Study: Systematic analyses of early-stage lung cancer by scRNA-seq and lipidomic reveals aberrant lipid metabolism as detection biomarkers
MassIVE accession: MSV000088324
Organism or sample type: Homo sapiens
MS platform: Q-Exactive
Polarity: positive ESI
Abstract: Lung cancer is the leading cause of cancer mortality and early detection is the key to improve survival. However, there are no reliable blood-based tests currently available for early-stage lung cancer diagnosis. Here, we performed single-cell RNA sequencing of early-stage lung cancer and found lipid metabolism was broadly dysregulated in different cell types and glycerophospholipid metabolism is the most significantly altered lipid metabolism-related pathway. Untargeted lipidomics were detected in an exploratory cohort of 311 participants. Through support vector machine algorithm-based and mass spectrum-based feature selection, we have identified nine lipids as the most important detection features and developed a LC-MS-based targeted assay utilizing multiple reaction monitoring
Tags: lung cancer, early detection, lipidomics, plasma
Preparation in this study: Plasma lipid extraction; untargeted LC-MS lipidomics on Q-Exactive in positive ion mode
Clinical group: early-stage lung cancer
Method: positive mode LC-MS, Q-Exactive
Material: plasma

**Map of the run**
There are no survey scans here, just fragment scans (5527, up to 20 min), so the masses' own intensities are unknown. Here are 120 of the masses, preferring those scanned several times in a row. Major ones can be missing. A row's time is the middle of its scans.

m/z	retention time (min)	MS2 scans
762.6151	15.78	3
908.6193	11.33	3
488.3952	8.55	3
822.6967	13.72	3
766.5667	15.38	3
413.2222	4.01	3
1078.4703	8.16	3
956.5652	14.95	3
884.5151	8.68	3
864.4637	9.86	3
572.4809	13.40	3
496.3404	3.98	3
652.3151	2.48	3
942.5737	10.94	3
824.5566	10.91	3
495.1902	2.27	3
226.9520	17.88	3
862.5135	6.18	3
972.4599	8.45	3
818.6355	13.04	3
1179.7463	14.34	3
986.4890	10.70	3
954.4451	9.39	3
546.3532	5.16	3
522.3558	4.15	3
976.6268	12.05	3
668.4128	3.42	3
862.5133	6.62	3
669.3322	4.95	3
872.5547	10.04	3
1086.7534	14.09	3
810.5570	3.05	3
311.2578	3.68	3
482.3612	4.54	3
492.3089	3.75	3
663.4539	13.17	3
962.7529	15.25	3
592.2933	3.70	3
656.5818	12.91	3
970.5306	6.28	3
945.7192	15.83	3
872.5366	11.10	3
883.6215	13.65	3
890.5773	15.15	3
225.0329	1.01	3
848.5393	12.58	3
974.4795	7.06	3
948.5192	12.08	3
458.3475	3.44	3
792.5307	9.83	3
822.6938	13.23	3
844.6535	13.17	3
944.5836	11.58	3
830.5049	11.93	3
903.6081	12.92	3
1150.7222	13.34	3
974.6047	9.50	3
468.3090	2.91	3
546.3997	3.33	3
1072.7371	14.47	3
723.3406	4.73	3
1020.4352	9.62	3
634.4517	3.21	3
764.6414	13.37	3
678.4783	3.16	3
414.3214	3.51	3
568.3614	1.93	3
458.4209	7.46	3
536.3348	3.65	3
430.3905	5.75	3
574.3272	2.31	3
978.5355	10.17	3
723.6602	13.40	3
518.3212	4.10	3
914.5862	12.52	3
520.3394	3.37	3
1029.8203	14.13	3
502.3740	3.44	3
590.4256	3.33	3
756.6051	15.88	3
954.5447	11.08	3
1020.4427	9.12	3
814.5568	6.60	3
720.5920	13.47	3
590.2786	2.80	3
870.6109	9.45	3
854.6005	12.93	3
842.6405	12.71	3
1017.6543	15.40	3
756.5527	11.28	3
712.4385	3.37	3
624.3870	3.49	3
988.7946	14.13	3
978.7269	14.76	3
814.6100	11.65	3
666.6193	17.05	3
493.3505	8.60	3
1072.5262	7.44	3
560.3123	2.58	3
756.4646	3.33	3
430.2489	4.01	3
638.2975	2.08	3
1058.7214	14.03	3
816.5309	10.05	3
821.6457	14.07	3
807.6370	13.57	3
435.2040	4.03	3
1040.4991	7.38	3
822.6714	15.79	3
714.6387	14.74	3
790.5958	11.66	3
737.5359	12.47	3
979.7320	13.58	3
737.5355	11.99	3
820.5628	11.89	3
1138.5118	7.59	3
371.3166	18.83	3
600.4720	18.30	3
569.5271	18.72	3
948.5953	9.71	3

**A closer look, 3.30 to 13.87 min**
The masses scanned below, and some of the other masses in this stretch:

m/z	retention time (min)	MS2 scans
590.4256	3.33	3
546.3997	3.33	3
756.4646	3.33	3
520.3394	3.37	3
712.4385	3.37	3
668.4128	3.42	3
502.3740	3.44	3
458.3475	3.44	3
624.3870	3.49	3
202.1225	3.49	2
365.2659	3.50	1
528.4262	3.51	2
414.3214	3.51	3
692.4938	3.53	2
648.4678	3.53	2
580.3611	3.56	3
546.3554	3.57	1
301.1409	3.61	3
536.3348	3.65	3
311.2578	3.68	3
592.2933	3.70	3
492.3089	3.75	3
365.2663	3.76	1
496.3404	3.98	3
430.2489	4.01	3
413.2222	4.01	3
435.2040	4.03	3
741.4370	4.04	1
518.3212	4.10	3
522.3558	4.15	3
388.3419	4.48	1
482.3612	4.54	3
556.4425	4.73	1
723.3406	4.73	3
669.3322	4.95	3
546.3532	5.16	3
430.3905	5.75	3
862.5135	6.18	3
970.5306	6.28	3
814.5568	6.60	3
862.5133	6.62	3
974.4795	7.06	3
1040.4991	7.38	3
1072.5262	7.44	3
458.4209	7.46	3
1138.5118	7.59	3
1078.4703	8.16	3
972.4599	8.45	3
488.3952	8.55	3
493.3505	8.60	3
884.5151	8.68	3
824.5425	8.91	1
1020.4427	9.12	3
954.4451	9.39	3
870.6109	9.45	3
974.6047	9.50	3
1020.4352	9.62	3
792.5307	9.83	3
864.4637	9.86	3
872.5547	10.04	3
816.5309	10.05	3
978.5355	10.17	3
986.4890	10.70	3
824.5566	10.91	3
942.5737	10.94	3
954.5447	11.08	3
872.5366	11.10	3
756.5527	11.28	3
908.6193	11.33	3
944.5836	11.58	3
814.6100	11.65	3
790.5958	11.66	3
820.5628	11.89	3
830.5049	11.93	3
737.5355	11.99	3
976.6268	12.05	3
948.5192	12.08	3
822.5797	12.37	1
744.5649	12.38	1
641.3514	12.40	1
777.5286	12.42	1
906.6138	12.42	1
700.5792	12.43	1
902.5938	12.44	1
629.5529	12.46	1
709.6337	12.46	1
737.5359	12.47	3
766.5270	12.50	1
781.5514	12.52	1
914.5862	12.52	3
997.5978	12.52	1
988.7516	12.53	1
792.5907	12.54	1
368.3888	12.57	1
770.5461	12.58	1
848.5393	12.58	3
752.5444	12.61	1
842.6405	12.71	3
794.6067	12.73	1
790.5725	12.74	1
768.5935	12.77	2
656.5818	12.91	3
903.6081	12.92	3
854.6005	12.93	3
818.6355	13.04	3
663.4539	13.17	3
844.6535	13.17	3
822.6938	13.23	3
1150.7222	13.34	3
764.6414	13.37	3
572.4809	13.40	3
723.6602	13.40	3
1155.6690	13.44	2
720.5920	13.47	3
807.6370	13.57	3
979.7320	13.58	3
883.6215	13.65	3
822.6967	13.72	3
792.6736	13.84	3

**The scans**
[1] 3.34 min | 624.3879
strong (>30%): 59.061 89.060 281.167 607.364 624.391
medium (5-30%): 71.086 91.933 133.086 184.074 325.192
Neutral losses: NH3 to 607.364. Fragments with one fitting formula: 89.060 C4H9O2+, 71.086 C5H11+, 59.061 C2H7N2+. Often a marker: 89.060 (polyethylene glycol unit); isomers are possible. Formula: undetermined. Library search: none.

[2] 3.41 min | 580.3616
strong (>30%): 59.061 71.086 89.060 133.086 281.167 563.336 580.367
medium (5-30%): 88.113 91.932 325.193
Ion formula probably C29H55ClNO8+. Estimated probability 0.64.
Annotated peaks:
  580.367 = precursor
  563.336 = C29H52ClO8+
  281.167 = C17H26ClO+
  71.086 = C5H11+

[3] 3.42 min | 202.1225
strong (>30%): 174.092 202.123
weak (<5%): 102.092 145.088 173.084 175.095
Tentatively 6-ethoxy-2,4-dimethylquinoline, CCOc1ccc2nc(C)cc(C)c2c1 (C13H15NO, [M+H]+). Estimated probability 0.67. Likely class: Quinolines and derivatives.
Ranked candidates for C13H15NO [M+H]+:
  6-ethoxy-2,4-dimethylquinoline, CCOc1ccc2nc(C)cc(C)c2c1, p=67%
  none of these, p=33%
Annotated peaks:
  202.123 = precursor
  174.092 = C11H12NO+

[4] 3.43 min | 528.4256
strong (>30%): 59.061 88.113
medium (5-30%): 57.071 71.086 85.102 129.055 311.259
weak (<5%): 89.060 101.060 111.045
Fragments with one fitting formula: 88.113 C5H14N+, 85.102 C6H13+, 71.086 C5H11+, 59.061 C2H7N2+, 57.071 C4H9+. Formula: undetermined. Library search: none.

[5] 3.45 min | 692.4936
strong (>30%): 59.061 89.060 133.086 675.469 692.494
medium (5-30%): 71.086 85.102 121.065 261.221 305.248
Ion C36H70NO11+, likely [M+NH4]+ of C36H66O11; structure open. Estimated probability 0.96.
Ranked candidates for C36H66O11 [M+NH4]+:
  CCCCCCCCCCc1ccc(OCCOCCOCCOCCOCCOCCOCCOCCOCCOCCO)cc1 (in silico), p=11%
  CCCCCCCCCCc1ccccc1OCCOCCOCCOCCOCCOCCOCCOCCOCCOCCO, p=3%
  none of these, p=86%
Annotated peaks:
  692.494 = precursor
  675.469 = C36H67O11+
  305.248 = C20H33O2+
  133.086 = C6H13O3+
  121.065 = C8H9O+
  89.060 = C4H9O2+
  85.102 = C6H13+
  71.086 = C5H11+

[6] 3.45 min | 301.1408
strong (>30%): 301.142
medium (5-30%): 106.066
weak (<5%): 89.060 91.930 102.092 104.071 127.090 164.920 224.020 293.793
Fragments with one fitting formula: 106.066 C7H8N+, 104.071 C4H10NO2+, 89.060 C4H9O2+. Often a marker: 89.060 (polyethylene glycol unit); isomers are possible. Formula: undetermined. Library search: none.

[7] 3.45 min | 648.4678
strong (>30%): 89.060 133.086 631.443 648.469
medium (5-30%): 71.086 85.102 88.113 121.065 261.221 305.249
Ion formula C34H66NO10+; adduct and structure open. Estimated probability 1.00.
Annotated peaks:
  648.469 = precursor
  631.443 = C34H63O10+
  305.249 = C20H33O2+
  261.221 = C18H29O+
  121.065 = C8H9O+
  85.102 = C6H13+
  71.086 = C5H11+

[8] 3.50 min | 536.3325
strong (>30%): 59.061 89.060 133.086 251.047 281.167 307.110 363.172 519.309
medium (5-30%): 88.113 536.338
Neutral losses: NH3 to 519.309. Fragments with one fitting formula: 89.060 C4H9O2+, 88.113 C5H14N+, 59.061 C2H7N2+. Often a marker: 89.060 (polyethylene glycol unit); isomers are possible. Formula: undetermined. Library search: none.

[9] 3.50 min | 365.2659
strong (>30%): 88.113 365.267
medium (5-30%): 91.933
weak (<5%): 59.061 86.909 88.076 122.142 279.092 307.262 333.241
Neutral losses: CH4O to 333.241. Fragments with one fitting formula: 88.113 C5H14N+, 88.076 C4H10NO+. Ranked ion formulas (unconfirmed): C17H37N2O6+ 0.08. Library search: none.

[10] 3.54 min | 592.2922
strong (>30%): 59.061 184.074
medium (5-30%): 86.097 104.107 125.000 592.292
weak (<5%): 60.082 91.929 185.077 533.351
Fragments with one fitting formula: 104.107 C5H14NO+, 86.097 C5H12N+, 59.061 C2H7N2+. Often a marker: 104.107 (choline); isomers are possible. Formula: undetermined. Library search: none.

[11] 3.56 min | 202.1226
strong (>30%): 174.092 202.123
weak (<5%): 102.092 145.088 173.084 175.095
Tentatively 6-ethoxy-2,4-dimethylquinoline, CCOc1ccc2nc(C)cc(C)c2c1 (C13H15NO, [M+H]+). Estimated probability 0.67.
Ranked candidates for C13H15NO [M+H]+:
  6-ethoxy-2,4-dimethylquinoline, CCOc1ccc2nc(C)cc(C)c2c1, p=67%
  none of these, p=33%
Annotated peaks:
  202.123 = precursor
  174.092 = C11H12NO+

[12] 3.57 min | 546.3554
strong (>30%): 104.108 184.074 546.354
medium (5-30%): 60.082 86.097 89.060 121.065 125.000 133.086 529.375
Fragments are those of a lysophosphatidylcholine. Mass fits LPC 20:3, C28H52NO7P, as [M+H]+.
Annotated peaks:
  546.354 = precursor
  125.000 = C2H6O4P+
  121.065 = C8H9O+
  104.108 = C5H14NO+
  86.097 = C5H12N+
  60.082 = C3H10N+

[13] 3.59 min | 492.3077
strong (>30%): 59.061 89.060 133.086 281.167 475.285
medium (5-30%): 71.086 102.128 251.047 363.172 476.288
Ion formula probably C25H47ClNO6+. Estimated probability 0.69.
Annotated peaks:
  475.285 = C25H44ClO6+
  251.047 = C13H12ClO3+
  71.086 = C5H11+

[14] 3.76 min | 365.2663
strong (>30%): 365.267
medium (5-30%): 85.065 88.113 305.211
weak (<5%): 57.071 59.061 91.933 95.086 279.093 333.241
Fragments with one fitting formula: 95.086 C7H11+, 88.113 C5H14N+, 59.061 C2H7N2+, 57.071 C4H9+. Formula: undetermined. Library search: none.

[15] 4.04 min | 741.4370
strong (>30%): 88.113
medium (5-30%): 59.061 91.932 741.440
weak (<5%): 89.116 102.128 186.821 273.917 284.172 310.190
Fragments with one fitting formula: 88.113 C5H14N+, 59.061 C2H7N2+. Formula: undetermined. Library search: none.

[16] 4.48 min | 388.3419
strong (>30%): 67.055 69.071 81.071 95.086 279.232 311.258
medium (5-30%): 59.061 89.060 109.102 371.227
Ion formula C22H46NO4+; adduct and structure open. Estimated probability 0.95. Likely class: Fatty Acyls. This scan alone may not settle the call.
Annotated peaks:
  311.258 = C19H35O3+
  109.102 = C8H13+
  95.086 = C7H11+
  81.071 = C6H9+
  69.071 = C5H9+
  67.055 = C5H7+

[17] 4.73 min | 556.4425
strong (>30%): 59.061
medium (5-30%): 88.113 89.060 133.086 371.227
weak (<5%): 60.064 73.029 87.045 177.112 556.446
Ion formula probably C28H62NO9+. Much of the strong signal is not assigned to this ion.

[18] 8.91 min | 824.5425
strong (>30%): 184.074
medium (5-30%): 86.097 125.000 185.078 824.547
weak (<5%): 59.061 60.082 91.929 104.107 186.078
Ion formula probably C45H79NO10P+.
Annotated peaks:
  824.547 = precursor
  125.000 = C2H6O4P+
  86.097 = C5H12N+
  60.082 = C3H10N+

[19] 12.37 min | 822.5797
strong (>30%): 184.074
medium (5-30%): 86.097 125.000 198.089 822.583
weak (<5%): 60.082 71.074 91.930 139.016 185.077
Ion formula probably C47H83NO8P+.

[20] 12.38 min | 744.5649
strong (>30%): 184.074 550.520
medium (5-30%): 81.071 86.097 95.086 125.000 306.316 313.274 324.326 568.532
Fragments with one fitting formula: 95.086 C7H11+, 86.097 C5H12N+, 81.071 C6H9+. Formula: undetermined. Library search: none.

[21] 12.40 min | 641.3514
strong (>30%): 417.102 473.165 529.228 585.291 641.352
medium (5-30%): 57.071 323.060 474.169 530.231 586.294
Neutral losses: C4H8 to 585.291. Fragments with one fitting formula: 57.071 C4H9+. Formula: undetermined. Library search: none.

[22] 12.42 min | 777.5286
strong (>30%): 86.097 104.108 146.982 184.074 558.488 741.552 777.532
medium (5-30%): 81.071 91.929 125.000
Fragments with one fitting formula: 104.108 C5H14NO+, 86.097 C5H12N+, 81.071 C6H9+. Often a marker: 104.108 (choline); isomers are possible. Formula: undetermined. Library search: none.

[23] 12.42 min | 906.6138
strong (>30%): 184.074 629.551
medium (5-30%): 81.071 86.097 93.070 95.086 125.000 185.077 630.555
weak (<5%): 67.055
Ion formula probably C47H89NO13P+. Estimated probability 0.58.
Annotated peaks:
  629.551 = C41H73O4+
  125.000 = C2H6O4P+
  95.086 = C7H11+
  93.070 = C7H9+
  81.071 = C6H9+
  67.055 = C5H7+

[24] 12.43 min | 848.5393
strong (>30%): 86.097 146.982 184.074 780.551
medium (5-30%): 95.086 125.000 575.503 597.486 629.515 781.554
Ion formula probably C45H80NNaO10P+. Another ion of the same compound would help confirm this. Estimated probability 0.57.
Annotated peaks:
  146.982 = C2H5NaO4P+
  95.086 = C7H11+
  86.097 = C5H12N+

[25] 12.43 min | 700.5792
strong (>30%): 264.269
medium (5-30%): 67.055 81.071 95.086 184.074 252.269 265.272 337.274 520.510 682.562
Fragments with one fitting formula: 95.086 C7H11+, 81.071 C6H9+, 67.055 C5H7+. Formula: undetermined. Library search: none.

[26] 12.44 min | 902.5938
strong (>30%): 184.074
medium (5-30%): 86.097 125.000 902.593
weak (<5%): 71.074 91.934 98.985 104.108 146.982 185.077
Ion formula probably C49H86NNaO10P+. Another ion of the same compound would help confirm this. Estimated probability 0.73.
Annotated peaks:
  902.593 = precursor
  86.097 = C5H12N+

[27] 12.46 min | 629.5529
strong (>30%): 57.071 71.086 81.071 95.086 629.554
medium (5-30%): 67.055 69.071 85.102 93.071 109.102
Ion formula probably C37H74NO6+.

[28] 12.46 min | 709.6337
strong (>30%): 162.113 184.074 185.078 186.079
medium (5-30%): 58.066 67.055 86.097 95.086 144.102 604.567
Fragments with one fitting formula: 95.086 C7H11+, 86.097 C5H12N+, 67.055 C5H7+, 58.066 C3H8N+. Formula: undetermined. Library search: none.

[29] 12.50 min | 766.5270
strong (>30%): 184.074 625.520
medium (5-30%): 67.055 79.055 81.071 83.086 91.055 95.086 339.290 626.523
Fragments with one fitting formula: 95.086 C7H11+, 91.055 C7H7+, 83.086 C6H11+, 81.071 C6H9+, 79.055 C6H7+, 67.055 C5H7+. Often a marker: 91.055 (benzyl or tropylium); isomers are possible. Formula: undetermined. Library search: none.

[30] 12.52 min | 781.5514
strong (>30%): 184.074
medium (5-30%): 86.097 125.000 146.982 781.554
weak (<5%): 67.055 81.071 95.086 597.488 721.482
A weak lead: PC 36:5, C44H78NO8P, [M+H]+. The selected precursor is its M+1 isotope peak. Estimated probability 0.68.

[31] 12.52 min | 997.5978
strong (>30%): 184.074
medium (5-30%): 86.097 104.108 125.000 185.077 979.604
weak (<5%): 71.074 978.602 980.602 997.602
Fragments with one fitting formula: 104.108 C5H14NO+, 86.097 C5H12N+. Formula: undetermined. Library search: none.

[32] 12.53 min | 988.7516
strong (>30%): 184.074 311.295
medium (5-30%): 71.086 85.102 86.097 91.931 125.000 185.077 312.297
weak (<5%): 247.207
Fragments with one fitting formula: 86.097 C5H12N+, 85.102 C6H13+, 71.086 C5H11+. Formula: undetermined. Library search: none.

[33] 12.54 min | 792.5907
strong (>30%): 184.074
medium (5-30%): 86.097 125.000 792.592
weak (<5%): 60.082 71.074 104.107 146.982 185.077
Likely the lipid PC O-38:6 (C46H82NO7P, [M+H]+). Estimated probability 0.90.
Annotated peaks:
  792.592 = precursor
  125.000 = C2H6O4P+
  86.097 = C5H12N+

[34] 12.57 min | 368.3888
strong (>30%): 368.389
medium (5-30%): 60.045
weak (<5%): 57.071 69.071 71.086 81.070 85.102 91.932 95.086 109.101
[M+H]+ of C24H49NO; a weak lead is N-docosylacetamide, CCCCCCCCCCCCCCCCCCCCCCNC(C)=O or something close to it. Estimated probability 0.55. Likely class: Carboxylic acids and derivatives.
Annotated peaks:
  368.389 = precursor
  95.086 = C7H11+
  85.102 = C6H13+
  81.070 = C6H9+
  71.086 = C5H11+
  69.071 = C5H9+
  60.045 = C2H6NO+
  57.071 = C4H9+

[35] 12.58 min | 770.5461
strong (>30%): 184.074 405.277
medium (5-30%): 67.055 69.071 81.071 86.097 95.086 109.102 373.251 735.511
Neutral losses: H2O + NH3 to 735.511. Fragments with one fitting formula: 109.102 C8H13+, 95.086 C7H11+, 86.097 C5H12N+, 81.071 C6H9+, 69.071 C5H9+, 67.055 C5H7+. Formula: undetermined. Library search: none.

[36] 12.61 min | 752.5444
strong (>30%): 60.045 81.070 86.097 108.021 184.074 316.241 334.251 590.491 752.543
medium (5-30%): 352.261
Neutral losses: C6H10O5 to 590.491. Fragments with one fitting formula: 86.097 C5H12N+, 81.070 C6H9+, 60.045 C2H6NO+. Ranked ion formulas (unconfirmed): C46H74NO7+ 0.09. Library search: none.

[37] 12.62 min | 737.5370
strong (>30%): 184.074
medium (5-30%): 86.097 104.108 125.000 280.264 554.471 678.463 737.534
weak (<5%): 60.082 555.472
Fragments with one fitting formula: 104.108 C5H14NO+, 86.097 C5H12N+. Formula: undetermined. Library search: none.

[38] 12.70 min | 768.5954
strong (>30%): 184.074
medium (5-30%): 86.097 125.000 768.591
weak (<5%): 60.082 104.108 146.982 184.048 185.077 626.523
Ion formula C44H83NO7P+; adduct and structure open. Estimated probability 0.96. Likely class: Glycerophospholipids.
Annotated peaks:
  768.591 = precursor
  125.000 = C2H6O4P+
  86.097 = C5H12N+

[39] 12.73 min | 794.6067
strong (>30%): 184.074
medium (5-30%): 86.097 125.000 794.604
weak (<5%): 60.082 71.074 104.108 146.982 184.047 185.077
Ion C46H85NO7P+, likely [M+H]+ of C46H84NO7P; structure open. Estimated probability 0.96. Likely class: Glycerophospholipids.
Annotated peaks:
  794.604 = precursor
  125.000 = C2H6O4P+
  86.097 = C5H12N+

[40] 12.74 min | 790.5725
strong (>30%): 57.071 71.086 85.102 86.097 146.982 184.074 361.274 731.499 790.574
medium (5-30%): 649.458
A weak lead: PC O-36:4, C44H82NO7P, [M+Na]+. Estimated probability 0.54.
Annotated peaks:
  790.574 = precursor
  731.499 = C41H73NaO7P+
  146.982 = C2H5NaO4P+
  86.097 = C5H12N+
  85.102 = C6H13+
  71.086 = C5H11+
  57.071 = C4H9+

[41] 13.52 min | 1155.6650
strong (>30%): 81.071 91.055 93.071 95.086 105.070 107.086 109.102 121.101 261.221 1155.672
Fragments with one fitting formula: 121.101 C9H13+, 109.102 C8H13+, 107.086 C8H11+, 105.070 C8H9+, 95.086 C7H11+, 93.071 C7H9+, 91.055 C7H7+, 81.071 C6H9+. Often a marker: 91.055 (benzyl or tropylium); isomers are possible. Formula: undetermined. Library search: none.

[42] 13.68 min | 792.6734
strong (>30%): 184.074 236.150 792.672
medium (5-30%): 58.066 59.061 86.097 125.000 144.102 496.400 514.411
Fragments are those of a DGTS or DGTA betaine lipid. Mass fits DGTS 38:2, C48H89NO7, as [M+H]+. Only the total of carbons and double bonds is known.
Annotated peaks:
  792.672 = precursor
  514.411 = C29H56NO6+
  496.400 = C29H54NO5+
  236.150 = C10H22NO5+
  144.102 = C7H14NO2+
  58.066 = C3H8N+

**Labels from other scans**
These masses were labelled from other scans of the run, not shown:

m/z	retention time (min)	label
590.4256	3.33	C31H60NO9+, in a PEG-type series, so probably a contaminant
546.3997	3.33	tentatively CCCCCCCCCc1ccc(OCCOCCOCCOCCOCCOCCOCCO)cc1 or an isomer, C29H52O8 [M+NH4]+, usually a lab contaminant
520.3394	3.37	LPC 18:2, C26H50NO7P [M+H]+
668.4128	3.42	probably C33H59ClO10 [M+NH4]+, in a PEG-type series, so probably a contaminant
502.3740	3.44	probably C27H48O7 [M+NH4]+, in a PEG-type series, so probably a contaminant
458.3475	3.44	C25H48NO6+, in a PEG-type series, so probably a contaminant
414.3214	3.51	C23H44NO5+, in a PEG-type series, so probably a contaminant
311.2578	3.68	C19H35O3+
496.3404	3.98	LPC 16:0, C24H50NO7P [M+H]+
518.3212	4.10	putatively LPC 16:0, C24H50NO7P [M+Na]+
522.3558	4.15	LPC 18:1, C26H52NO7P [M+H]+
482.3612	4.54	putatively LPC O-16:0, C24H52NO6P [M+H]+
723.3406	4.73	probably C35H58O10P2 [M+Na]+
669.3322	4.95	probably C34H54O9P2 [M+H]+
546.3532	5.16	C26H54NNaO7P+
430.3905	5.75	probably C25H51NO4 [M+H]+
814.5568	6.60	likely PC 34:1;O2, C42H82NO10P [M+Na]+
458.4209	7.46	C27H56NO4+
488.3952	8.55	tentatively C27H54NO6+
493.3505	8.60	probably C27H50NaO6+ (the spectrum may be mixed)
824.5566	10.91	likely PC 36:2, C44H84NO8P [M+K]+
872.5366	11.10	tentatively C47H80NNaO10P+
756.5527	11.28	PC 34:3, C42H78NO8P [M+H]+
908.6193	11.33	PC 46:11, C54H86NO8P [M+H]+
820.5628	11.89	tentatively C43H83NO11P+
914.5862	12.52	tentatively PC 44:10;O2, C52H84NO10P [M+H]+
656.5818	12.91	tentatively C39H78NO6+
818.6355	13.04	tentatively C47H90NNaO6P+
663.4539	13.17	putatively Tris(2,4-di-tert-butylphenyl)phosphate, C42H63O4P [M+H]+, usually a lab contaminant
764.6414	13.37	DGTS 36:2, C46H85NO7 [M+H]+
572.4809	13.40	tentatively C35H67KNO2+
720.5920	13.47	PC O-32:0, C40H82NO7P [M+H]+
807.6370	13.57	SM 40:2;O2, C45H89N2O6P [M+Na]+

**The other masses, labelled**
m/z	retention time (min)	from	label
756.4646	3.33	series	probably a PEG-type polymer or detergent, one of a series with steps of C2H4O
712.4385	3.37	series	probably a PEG-type polymer or detergent, one of a series with steps of C2H4O
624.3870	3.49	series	probably a PEG-type polymer or detergent, one of a series with steps of C2H4O
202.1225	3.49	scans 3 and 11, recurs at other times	tentatively 6-ethoxy-2,4-dimethylquinoline, C13H15NO [M+H]+ (perhaps background, or a peak's tail)
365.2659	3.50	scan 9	unlabelled
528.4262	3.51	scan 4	unlabelled
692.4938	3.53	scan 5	probably C36H66O11 [M+NH4]+, in a PEG-type series, so probably a contaminant
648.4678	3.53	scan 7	C34H66NO10+, in a PEG-type series, so probably a contaminant
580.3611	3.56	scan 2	tentatively C29H55ClNO8+, in a PEG-type series, so probably a contaminant
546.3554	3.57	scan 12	LPC 20:3, C28H52NO7P [M+H]+
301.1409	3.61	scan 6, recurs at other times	unlabelled (perhaps background, or a peak's tail)
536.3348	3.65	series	probably a PEG-type polymer or detergent, one of a series with steps of C2H4O
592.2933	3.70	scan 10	unlabelled
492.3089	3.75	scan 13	tentatively C25H47ClNO6+, in a PEG-type series, so probably a contaminant
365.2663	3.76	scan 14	unlabelled
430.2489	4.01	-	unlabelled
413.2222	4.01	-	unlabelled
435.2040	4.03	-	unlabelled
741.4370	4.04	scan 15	unlabelled
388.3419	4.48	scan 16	probably C22H46NO4+
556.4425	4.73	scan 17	tentatively C28H62NO9+ (the spectrum may be mixed)
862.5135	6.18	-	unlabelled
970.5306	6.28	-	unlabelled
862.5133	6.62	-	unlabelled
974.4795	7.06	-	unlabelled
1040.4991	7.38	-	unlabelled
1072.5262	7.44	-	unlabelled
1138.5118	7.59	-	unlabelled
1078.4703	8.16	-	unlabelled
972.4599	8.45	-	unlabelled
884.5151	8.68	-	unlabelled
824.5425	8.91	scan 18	tentatively C45H79NO10P+
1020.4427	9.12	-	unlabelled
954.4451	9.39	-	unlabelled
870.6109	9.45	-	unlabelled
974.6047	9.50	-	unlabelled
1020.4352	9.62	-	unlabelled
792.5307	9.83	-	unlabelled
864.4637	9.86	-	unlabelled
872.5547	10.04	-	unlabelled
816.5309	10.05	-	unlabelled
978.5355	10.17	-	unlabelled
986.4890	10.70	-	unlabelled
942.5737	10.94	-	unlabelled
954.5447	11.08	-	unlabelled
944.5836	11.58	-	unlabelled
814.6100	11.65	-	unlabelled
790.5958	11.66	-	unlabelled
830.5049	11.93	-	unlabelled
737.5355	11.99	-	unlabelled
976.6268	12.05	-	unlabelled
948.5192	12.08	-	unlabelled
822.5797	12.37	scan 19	perhaps an isotope peak of C47H83NO8P+
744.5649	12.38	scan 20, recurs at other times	unlabelled (perhaps background, or a peak's tail)
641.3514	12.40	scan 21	unlabelled
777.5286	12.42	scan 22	unlabelled
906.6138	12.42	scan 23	tentatively C47H89NO13P+
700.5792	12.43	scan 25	unlabelled
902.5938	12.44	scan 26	tentatively C49H86NNaO10P+
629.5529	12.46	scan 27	perhaps an isotope peak of C37H74NO6+
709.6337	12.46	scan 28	unlabelled
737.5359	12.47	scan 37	unlabelled
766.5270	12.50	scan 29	unlabelled
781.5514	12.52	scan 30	perhaps an isotope peak of C44H79NO8P+
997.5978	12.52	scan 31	unlabelled
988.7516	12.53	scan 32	unlabelled
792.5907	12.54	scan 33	likely PC O-38:6, C46H82NO7P [M+H]+
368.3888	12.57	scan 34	tentatively N-docosylacetamide or an isomer, C24H49NO [M+H]+
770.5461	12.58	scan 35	unlabelled
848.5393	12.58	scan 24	tentatively C45H80NNaO10P+
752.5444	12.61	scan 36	unlabelled
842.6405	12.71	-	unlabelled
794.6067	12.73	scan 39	probably C46H84NO7P [M+H]+
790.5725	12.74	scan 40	tentatively PC O-36:4, C44H82NO7P [M+Na]+
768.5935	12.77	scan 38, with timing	probably [M+H]+ of the molecule that gives 790.5725 (tentatively PC O-36:4)
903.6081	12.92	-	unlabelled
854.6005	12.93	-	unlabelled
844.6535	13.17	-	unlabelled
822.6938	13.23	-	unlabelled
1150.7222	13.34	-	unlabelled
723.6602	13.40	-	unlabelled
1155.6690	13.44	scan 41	unlabelled
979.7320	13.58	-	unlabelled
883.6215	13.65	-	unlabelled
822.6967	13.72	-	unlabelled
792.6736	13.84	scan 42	DGTS 38:2, C48H89NO7 [M+H]+

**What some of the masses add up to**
- At 12.74 min, 2 masses probably come from one molecule, tentatively PC O-36:4 (C44H82NO7P): 790.5725 [M+Na]+ and 768.5935 [M+H]+.